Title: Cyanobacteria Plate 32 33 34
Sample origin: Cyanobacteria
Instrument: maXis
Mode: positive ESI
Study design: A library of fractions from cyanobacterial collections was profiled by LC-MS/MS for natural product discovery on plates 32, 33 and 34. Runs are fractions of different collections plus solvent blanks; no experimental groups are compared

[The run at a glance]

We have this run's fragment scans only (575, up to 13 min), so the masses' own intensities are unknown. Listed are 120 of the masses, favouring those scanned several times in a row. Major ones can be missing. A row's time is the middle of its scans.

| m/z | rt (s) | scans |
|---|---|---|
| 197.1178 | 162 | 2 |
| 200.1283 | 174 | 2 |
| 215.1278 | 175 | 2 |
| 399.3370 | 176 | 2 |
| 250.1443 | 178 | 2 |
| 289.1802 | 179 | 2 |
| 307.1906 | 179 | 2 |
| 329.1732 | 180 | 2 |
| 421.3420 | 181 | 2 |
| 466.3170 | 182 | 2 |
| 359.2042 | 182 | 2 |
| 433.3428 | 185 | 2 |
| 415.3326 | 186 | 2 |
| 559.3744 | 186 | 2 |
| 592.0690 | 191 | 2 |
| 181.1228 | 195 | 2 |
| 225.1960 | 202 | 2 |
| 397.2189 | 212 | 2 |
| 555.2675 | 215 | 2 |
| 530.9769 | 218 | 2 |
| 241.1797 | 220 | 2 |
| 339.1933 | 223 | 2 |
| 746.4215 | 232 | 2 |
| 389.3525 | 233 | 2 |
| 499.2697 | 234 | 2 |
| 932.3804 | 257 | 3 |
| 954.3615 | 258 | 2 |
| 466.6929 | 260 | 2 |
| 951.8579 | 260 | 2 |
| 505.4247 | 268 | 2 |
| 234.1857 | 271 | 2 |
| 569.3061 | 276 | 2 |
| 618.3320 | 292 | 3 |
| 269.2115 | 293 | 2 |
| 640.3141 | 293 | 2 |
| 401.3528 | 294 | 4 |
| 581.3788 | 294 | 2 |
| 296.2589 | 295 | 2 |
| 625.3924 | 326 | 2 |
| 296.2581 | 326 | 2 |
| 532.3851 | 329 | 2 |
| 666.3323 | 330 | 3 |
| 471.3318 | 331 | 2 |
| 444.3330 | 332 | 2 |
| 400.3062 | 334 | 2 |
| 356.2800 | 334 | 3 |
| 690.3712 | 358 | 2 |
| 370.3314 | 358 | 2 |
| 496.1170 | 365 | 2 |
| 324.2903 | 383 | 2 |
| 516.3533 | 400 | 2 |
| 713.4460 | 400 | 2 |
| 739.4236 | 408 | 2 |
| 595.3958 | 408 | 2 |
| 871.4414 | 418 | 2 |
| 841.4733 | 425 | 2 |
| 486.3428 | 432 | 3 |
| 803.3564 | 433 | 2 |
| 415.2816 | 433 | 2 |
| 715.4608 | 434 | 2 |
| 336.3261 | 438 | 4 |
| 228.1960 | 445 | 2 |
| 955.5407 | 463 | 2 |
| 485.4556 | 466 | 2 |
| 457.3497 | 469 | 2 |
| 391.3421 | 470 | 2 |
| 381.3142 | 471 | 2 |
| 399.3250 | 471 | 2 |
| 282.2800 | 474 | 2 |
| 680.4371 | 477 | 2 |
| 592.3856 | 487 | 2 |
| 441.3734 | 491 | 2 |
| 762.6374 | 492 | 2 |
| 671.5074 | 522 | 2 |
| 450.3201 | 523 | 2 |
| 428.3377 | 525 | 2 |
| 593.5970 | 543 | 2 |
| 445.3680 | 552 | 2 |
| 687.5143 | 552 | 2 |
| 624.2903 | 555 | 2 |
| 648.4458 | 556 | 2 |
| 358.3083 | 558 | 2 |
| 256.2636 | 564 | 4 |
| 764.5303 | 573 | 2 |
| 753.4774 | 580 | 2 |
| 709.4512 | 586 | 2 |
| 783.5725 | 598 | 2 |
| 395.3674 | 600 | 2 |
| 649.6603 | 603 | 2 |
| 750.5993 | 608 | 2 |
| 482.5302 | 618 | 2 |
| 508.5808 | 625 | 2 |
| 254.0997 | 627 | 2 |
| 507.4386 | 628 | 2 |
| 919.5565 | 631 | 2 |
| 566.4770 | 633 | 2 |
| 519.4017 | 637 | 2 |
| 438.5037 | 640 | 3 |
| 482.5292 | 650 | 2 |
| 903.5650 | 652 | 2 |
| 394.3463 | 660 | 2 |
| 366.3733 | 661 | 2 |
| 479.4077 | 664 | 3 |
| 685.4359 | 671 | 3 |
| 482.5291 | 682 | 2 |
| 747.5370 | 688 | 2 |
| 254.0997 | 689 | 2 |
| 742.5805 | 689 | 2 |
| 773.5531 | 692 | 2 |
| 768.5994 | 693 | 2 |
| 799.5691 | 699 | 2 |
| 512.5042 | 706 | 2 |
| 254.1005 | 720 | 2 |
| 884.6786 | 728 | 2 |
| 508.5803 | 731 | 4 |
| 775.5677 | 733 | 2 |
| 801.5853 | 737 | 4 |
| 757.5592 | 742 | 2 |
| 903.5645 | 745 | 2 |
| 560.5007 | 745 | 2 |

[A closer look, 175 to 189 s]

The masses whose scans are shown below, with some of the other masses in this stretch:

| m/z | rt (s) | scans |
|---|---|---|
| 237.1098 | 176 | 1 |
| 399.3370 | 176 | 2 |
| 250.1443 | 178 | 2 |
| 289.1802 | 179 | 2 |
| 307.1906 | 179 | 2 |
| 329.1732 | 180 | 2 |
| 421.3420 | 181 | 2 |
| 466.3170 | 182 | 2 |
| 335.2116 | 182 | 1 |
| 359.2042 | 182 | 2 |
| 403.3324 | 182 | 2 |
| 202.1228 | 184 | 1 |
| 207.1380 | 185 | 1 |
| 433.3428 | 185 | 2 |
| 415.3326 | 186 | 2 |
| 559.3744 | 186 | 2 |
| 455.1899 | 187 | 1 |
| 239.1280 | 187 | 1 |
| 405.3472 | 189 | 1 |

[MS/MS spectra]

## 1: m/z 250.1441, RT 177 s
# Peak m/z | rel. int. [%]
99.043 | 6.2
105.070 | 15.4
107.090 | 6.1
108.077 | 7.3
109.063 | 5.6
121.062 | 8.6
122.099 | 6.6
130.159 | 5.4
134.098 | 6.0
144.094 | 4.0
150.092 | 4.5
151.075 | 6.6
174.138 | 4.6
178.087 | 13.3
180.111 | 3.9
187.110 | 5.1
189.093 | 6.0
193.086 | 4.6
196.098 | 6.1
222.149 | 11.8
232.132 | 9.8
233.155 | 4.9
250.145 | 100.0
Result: The ion is C14H20NO3+. (p = 0.98).
Annotated peaks:
m/z 250.145 C14H20NO3+ precursor
m/z 232.132 C14H18NO2+ loss of H2O
m/z 222.149 C13H20NO2+ loss of CO
m/z 193.086 C11H13O3+ loss of C3H7N
m/z 178.087 C10H12NO2+ loss of C4H8O
m/z 151.075 C9H11O2+ loss of C5H9NO
m/z 150.092 C9H12NO+
m/z 144.094 C11H12+•
m/z 105.070 C8H9+
m/z 99.043 C5H7O2+

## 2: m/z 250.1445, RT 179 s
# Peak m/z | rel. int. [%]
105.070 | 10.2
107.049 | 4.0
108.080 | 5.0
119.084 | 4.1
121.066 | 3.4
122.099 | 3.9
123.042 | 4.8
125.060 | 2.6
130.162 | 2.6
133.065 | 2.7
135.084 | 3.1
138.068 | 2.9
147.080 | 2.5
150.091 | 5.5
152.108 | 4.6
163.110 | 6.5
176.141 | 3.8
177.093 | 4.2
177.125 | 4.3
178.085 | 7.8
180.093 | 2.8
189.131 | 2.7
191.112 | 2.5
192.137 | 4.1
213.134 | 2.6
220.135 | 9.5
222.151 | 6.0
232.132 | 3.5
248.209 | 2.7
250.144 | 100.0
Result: Tentative composition C14H20NO3+. This scan alone may not settle the call.

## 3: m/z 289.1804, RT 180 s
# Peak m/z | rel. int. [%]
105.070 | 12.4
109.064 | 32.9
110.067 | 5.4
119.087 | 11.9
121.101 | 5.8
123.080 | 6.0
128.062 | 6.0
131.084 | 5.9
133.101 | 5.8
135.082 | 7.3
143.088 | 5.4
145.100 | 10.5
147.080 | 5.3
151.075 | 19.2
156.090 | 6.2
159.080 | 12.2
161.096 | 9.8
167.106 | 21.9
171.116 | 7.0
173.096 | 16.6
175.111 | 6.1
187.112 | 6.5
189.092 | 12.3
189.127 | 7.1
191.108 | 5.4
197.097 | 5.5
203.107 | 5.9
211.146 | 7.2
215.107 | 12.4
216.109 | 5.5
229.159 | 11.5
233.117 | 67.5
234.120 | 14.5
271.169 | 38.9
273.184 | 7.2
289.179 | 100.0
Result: The ion is C18H25O3+. (p = 1.00).
Annotated peaks:
m/z 289.179 C18H25O3+ precursor
m/z 271.169 C18H23O2+ loss of H2O
m/z 233.117 C14H17O3+ loss of C4H8
m/z 229.159 C16H21O+ loss of C2H4O2
m/z 215.107 C14H15O2+ loss of C4H10O
m/z 203.107 C13H15O2+ loss of C5H10O
m/z 191.108 C12H15O2+ loss of C6H10O
m/z 189.127 C13H17O+
m/z 189.092 C12H13O2+
m/z 187.112 C13H15O+
m/z 175.111 C12H15O+
m/z 173.096 C12H13O+
m/z 171.116 C13H15+
m/z 167.106 C10H15O2+
m/z 161.096 C11H13O+
m/z 159.080 C11H11O+
m/z 151.075 C9H11O2+
m/z 147.080 C10H11O+
m/z 133.101 C10H13+
m/z 123.080 C8H11O+
m/z 121.101 C9H13+
m/z 109.064 C7H9O+
m/z 105.070 C8H9+

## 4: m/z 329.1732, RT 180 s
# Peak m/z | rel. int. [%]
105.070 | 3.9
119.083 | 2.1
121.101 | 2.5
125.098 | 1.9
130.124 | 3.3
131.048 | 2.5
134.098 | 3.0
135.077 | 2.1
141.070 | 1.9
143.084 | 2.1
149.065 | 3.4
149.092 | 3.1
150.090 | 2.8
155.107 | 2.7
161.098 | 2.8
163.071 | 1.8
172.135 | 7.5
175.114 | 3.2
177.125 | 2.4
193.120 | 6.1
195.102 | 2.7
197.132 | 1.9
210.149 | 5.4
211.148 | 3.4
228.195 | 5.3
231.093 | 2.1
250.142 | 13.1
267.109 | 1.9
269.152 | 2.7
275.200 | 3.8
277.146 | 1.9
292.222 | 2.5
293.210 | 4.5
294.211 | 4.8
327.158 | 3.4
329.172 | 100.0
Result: Tentative composition C18H26NaO4+. This scan alone may not settle the call.

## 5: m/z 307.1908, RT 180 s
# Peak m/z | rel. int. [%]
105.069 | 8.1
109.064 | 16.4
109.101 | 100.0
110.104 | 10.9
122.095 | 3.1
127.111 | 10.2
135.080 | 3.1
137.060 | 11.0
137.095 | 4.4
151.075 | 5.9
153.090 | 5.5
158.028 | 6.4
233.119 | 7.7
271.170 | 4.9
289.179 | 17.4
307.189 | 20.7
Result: The ion is C18H27O4+. (p = 0.99).
Annotated peaks:
m/z 307.189 C18H27O4+ precursor
m/z 289.179 C18H25O3+ loss of H2O
m/z 271.170 C18H23O2+ loss of 2 H2O
m/z 153.090 C9H13O2+
m/z 151.075 C9H11O2+
m/z 137.095 C9H13O+
m/z 137.060 C8H9O2+
m/z 127.111 C8H15O+
m/z 109.101 C8H13+
m/z 109.064 C7H9O+
m/z 105.069 C8H9+

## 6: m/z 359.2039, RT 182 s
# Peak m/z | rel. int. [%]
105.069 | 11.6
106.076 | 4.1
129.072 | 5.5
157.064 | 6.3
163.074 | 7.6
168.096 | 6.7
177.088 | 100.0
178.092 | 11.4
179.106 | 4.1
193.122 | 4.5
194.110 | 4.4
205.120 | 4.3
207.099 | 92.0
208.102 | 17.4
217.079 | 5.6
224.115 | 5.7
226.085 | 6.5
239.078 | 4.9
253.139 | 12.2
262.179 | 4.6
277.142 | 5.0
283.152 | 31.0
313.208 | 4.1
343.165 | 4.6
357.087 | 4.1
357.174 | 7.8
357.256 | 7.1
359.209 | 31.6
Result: The ion is C14H27N6O5+. (p = 0.97). Class: Organonitrogen compounds.
Annotated peaks:
m/z 283.152 C11H19N6O3+ loss of C3H8O2
m/z 253.139 C10H17N6O2+
m/z 224.115 C9H14N5O2+
m/z 207.099 C10H13N3O2+•

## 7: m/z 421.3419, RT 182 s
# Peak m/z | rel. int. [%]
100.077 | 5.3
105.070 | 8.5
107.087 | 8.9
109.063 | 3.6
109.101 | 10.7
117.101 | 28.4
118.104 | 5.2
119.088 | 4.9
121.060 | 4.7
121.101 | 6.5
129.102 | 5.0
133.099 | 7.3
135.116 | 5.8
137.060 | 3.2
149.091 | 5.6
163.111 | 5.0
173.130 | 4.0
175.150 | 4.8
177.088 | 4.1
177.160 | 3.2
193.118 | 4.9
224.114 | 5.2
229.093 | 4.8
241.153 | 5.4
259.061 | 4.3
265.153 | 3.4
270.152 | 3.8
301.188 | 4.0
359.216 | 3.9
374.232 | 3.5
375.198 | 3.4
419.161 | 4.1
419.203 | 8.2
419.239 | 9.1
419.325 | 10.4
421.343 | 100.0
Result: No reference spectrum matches. Formula candidates: C25H45N2O3+, score 0.41. Fragments with one fitting formula: 149.091 C5H13N2O3+, 135.116 C10H15+, 121.101 C9H13+, 117.101 C5H13N2O+, 109.101 C8H13+, 107.087 C8H11+, 105.070 C8H9+.

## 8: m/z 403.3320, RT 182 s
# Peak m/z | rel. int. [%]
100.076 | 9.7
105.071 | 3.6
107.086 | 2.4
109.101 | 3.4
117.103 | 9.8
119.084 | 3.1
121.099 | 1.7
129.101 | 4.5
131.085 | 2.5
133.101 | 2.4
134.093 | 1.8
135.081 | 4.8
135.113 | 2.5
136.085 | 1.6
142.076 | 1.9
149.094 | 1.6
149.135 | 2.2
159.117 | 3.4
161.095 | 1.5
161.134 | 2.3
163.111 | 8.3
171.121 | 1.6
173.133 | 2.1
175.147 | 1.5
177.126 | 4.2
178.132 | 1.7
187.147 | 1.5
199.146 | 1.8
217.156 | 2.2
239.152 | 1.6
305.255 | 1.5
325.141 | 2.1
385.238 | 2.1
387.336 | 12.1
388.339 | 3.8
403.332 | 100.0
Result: Tentative composition C25H43N2O2+. (p = 0.67).
Annotated peaks:
m/z 403.332 C25H43N2O2+ precursor
m/z 187.147 C14H19+
m/z 175.147 C13H19+
m/z 173.133 C13H17+
m/z 163.111 C11H15O+
m/z 161.095 C11H13O+
m/z 159.117 C12H15+
m/z 135.113 C5H15N2O2+
m/z 135.081 C9H11O+
m/z 133.101 C10H13+
m/z 131.085 C10H11+
m/z 129.101 C6H13N2O+
m/z 119.084 C9H11+
m/z 117.103 C5H13N2O+
m/z 109.101 C8H13+
m/z 107.086 C8H11+
m/z 105.071 C8H9+
m/z 100.076 C5H10NO+

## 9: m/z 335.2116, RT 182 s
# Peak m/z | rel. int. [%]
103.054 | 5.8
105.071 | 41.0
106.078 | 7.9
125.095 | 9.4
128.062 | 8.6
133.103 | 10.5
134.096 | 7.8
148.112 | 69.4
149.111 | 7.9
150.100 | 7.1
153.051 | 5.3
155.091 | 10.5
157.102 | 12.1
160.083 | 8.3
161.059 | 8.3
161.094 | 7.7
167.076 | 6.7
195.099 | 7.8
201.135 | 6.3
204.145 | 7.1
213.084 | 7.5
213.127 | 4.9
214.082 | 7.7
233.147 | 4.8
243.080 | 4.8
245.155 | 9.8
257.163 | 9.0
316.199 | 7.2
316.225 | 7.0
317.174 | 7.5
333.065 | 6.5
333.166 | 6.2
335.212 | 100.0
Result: C22H27N2O+; most likely C22H26N2O as [M+H]+. No structure assigned. (p = 0.83).
Annotated peaks:
m/z 335.212 C22H27N2O+ precursor
m/z 213.127 C15H17O+
m/z 157.102 C12H13+
m/z 148.112 C10H14N+
m/z 134.096 C9H12N+
m/z 128.062 C10H8+•
m/z 106.078 C8H10+•
m/z 105.071 C8H9+
m/z 103.054 C8H7+

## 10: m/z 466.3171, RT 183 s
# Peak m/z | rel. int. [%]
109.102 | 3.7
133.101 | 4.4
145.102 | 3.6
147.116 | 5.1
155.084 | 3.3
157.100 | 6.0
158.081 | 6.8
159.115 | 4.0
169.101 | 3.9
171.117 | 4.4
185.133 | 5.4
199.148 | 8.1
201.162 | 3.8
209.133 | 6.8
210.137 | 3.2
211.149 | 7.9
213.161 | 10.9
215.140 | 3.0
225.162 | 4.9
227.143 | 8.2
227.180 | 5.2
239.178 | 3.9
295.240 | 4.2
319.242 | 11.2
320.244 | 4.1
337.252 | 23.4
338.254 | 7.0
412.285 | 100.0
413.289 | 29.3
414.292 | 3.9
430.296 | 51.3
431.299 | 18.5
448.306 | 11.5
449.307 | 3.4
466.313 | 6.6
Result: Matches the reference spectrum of glycocholic acid. Formula C26H43NO6, ion [M+H]+, structure C(C)(CCC(=O)NCC(=O)O)C1CCC2C3C(O)CC4CC(O)CCC4(C)C3CC(O)C12C. Class: Lipids and lipid-like molecules / Steroids and steroid derivatives.
Annotated peaks:
m/z 466.313 C26H44NO6+ precursor
m/z 448.306 C26H42NO5+ loss of H2O
m/z 430.296 C26H40NO4+ loss of 2 H2O
m/z 412.285 C26H38NO3+ loss of 3 H2O
m/z 337.252 C24H33O+
m/z 319.242 C24H31+
m/z 239.178 C18H23+
m/z 227.180 C17H23+
m/z 227.143 C16H19O+
m/z 211.149 C16H19+
m/z 209.133 C16H17+
m/z 199.148 C15H19+
m/z 185.133 C14H17+
m/z 171.117 C13H15+
m/z 169.101 C13H13+
m/z 158.081 C7H12NO3+ (*C(C)CCC(=O)NCC(=O)O)
m/z 157.100 C12H13+

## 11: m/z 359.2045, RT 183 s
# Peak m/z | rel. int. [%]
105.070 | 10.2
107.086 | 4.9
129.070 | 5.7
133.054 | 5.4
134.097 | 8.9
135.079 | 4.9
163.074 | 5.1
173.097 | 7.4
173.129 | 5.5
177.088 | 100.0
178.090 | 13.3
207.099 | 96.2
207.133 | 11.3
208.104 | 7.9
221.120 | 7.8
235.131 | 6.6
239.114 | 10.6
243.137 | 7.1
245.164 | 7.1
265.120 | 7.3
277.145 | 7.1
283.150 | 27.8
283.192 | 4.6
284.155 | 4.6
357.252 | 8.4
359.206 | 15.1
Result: The ion is C14H27N6O5+. (p = 0.97).
Annotated peaks:
m/z 359.206 C14H27N6O5+ precursor
m/z 283.150 C11H19N6O3+ loss of C3H8O2
m/z 239.114 C10H15N4O3+
m/z 207.133 C8H19N2O4+
m/z 207.099 C10H13N3O2+•
m/z 173.129 C8H17N2O2+
m/z 134.097 C9H12N+
m/z 129.070 C10H9+
m/z 107.086 C8H11+
m/z 105.070 C8H9+

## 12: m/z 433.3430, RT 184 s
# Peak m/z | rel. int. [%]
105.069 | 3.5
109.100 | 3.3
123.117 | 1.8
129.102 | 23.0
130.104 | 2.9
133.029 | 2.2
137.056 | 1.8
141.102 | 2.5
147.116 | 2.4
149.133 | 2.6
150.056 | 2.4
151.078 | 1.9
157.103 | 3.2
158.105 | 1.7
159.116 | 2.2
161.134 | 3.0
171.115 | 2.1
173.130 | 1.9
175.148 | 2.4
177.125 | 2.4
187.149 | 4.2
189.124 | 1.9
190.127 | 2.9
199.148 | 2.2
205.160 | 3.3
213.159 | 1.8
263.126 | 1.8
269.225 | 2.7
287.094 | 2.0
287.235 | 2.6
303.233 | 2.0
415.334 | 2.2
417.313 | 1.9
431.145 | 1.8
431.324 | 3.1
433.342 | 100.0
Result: Tentative composition C26H45N2O3+. (p = 0.66).
Annotated peaks:
m/z 433.342 C26H45N2O3+ precursor
m/z 417.313 C25H41N2O3+ loss of CH4
m/z 415.334 C26H43N2O2+ loss of H2O
m/z 303.233 C20H31O2+
m/z 287.235 C20H31O+
m/z 269.225 C20H29+
m/z 213.159 C11H21N2O2+
m/z 205.160 C14H21O+
m/z 199.148 C15H19+
m/z 189.124 C8H17N2O3+
m/z 187.149 C14H19+
m/z 175.148 C13H19+
m/z 159.116 C12H15+
m/z 150.056 C8H8NO2+
m/z 149.133 C11H17+
m/z 147.116 C11H15+
m/z 141.102 C7H13N2O+
m/z 129.102 C6H13N2O+
m/z 123.117 C9H15+
m/z 105.069 C8H9+

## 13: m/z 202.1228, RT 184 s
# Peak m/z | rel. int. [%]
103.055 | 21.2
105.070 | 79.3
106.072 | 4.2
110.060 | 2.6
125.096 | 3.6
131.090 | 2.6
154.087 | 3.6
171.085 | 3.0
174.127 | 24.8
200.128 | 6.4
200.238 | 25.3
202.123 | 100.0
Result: The ion is C13H16NO+. (p = 1.00).
Annotated peaks:
m/z 202.123 C13H16NO+ precursor
m/z 174.127 C12H16N+ loss of CO
m/z 125.096 C8H13O+ loss of C5H3N
m/z 105.070 C8H9+ loss of C5H7NO
m/z 103.055 C8H7+ loss of C5H9NO

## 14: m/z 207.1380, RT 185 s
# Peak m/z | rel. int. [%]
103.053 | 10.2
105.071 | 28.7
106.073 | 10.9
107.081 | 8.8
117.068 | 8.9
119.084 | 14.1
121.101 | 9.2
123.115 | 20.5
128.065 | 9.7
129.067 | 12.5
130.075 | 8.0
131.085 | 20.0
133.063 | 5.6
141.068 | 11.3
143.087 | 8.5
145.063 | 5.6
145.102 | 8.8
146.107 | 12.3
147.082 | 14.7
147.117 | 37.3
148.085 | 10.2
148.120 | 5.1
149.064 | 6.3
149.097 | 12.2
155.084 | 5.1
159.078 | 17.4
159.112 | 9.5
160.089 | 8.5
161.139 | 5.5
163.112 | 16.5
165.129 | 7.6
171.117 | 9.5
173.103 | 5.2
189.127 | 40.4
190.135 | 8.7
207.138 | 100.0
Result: The ion is C13H19O2+. This ion alone may not settle the call.

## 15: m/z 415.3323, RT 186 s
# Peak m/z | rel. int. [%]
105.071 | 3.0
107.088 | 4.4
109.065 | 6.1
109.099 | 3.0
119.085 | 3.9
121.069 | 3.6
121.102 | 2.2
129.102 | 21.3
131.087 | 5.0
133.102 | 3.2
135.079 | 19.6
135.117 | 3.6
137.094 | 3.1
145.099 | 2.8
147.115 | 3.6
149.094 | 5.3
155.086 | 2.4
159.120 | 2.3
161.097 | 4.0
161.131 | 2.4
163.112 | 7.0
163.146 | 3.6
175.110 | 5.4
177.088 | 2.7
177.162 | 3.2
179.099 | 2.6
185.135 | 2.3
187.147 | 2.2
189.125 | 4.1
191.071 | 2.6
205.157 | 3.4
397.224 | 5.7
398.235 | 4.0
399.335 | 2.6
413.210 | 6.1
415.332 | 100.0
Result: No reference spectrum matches. No confident formula. Fragments with one fitting formula: 163.112 C11H15O+, 155.086 C12H11+, 135.117 C10H15+, 133.102 C10H13+, 119.085 C9H11+, 109.065 C7H9O+, 105.071 C8H9+.

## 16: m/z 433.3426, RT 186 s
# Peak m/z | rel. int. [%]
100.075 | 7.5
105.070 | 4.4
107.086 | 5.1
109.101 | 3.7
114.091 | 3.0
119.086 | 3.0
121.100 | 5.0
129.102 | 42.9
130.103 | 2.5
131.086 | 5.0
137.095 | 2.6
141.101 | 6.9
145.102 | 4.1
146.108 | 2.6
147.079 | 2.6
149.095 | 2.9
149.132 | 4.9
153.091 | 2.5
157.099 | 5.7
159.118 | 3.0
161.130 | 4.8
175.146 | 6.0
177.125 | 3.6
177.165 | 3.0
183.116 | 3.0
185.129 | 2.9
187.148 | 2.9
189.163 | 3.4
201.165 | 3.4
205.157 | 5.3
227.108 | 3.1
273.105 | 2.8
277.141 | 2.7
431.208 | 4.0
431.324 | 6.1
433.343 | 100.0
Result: Tentative composition C26H45N2O3+. (p = 0.58).
Annotated peaks:
m/z 433.343 C26H45N2O3+ precursor
m/z 205.157 C14H21O+
m/z 201.165 C15H21+
m/z 189.163 C14H21+
m/z 187.148 C14H19+
m/z 185.129 C9H17N2O2+
m/z 183.116 C14H15+
m/z 177.165 C13H21+
m/z 153.091 C9H13O2+
m/z 149.132 C11H17+
m/z 149.095 C10H13O+
m/z 137.095 C9H13O+
m/z 131.086 C10H11+
m/z 129.102 C6H13N2O+
m/z 119.086 C9H11+
m/z 114.091 C6H12NO+
m/z 109.101 C8H13+
m/z 107.086 C8H11+
m/z 105.070 C8H9+
m/z 100.075 C5H10NO+

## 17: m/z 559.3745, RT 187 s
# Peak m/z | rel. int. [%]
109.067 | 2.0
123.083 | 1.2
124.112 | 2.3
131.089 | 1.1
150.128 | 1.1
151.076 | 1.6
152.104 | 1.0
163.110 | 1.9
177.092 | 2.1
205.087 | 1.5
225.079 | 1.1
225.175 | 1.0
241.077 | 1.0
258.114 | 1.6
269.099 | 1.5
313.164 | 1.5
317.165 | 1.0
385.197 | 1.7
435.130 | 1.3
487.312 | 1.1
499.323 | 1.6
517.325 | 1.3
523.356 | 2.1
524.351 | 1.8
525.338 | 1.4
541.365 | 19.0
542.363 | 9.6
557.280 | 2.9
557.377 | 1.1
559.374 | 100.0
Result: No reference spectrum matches. No confident formula. Neutral losses: H2O to 541.365. Fragments with one fitting formula: 151.076 C9H11O2+, 150.128 C10H16N+, 124.112 C8H14N+.

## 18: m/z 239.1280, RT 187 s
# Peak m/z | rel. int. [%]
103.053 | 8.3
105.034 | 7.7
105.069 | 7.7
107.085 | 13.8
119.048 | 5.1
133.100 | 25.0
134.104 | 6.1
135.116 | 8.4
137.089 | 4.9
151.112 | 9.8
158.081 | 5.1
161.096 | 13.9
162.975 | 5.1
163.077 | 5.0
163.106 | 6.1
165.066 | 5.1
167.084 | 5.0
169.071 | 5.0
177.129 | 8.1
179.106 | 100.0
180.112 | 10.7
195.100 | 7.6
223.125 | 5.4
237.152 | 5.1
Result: C13H19O4+; most likely C13H18O4 as [M+H]+. No structure assigned. (p = 0.90).
Annotated peaks:
m/z 179.106 C11H15O2+ loss of C2H4O2
m/z 161.096 C11H13O+ loss of C2H6O3
m/z 151.112 C10H15O+ loss of C3H4O3
m/z 135.116 C10H15+
m/z 133.100 C10H13+
m/z 119.048 C8H7O+
m/z 107.085 C8H11+
m/z 105.069 C8H9+
m/z 105.034 C7H5O+
Structure candidates for C13H18O4 [M+H]+, most likely first:
CC(=O)OC1CC(C)(C)C2=CC(=O)OC2(C)C1 (in silico), p=0.13
CC(=O)OC1=CC2C(=O)OC(C)C2C(C)C1C, p=0.04
CC(=O)OC1=CC2C(=O)OC(C)C2(C)CC1C, p=0.04
other, p=0.79

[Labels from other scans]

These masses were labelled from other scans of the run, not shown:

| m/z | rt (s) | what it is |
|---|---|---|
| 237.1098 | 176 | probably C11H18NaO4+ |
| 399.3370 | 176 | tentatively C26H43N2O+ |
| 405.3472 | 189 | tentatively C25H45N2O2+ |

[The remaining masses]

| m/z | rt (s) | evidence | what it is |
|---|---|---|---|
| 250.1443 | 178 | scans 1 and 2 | C14H20NO3+ |
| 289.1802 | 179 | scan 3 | C18H25O3+ |
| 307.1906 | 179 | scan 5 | C18H27O4+ |
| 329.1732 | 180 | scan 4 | tentatively C18H26NaO4+ |
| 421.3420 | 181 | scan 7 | not assigned |
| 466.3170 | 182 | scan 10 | putatively glycocholic acid, C26H43NO6 [M+H]+ |
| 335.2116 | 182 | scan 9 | probably C22H26N2O [M+H]+ |
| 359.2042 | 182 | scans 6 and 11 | C14H27N6O5+ |
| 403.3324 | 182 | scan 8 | tentatively C25H43N2O2+ |
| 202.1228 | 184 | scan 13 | C13H16NO+ |
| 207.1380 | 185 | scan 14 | probably C13H19O2+ |
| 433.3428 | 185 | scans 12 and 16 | tentatively C26H45N2O3+ |
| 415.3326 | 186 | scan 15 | not assigned |
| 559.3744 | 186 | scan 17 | not assigned |
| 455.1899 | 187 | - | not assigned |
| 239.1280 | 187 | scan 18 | probably C13H18O4 [M+H]+ |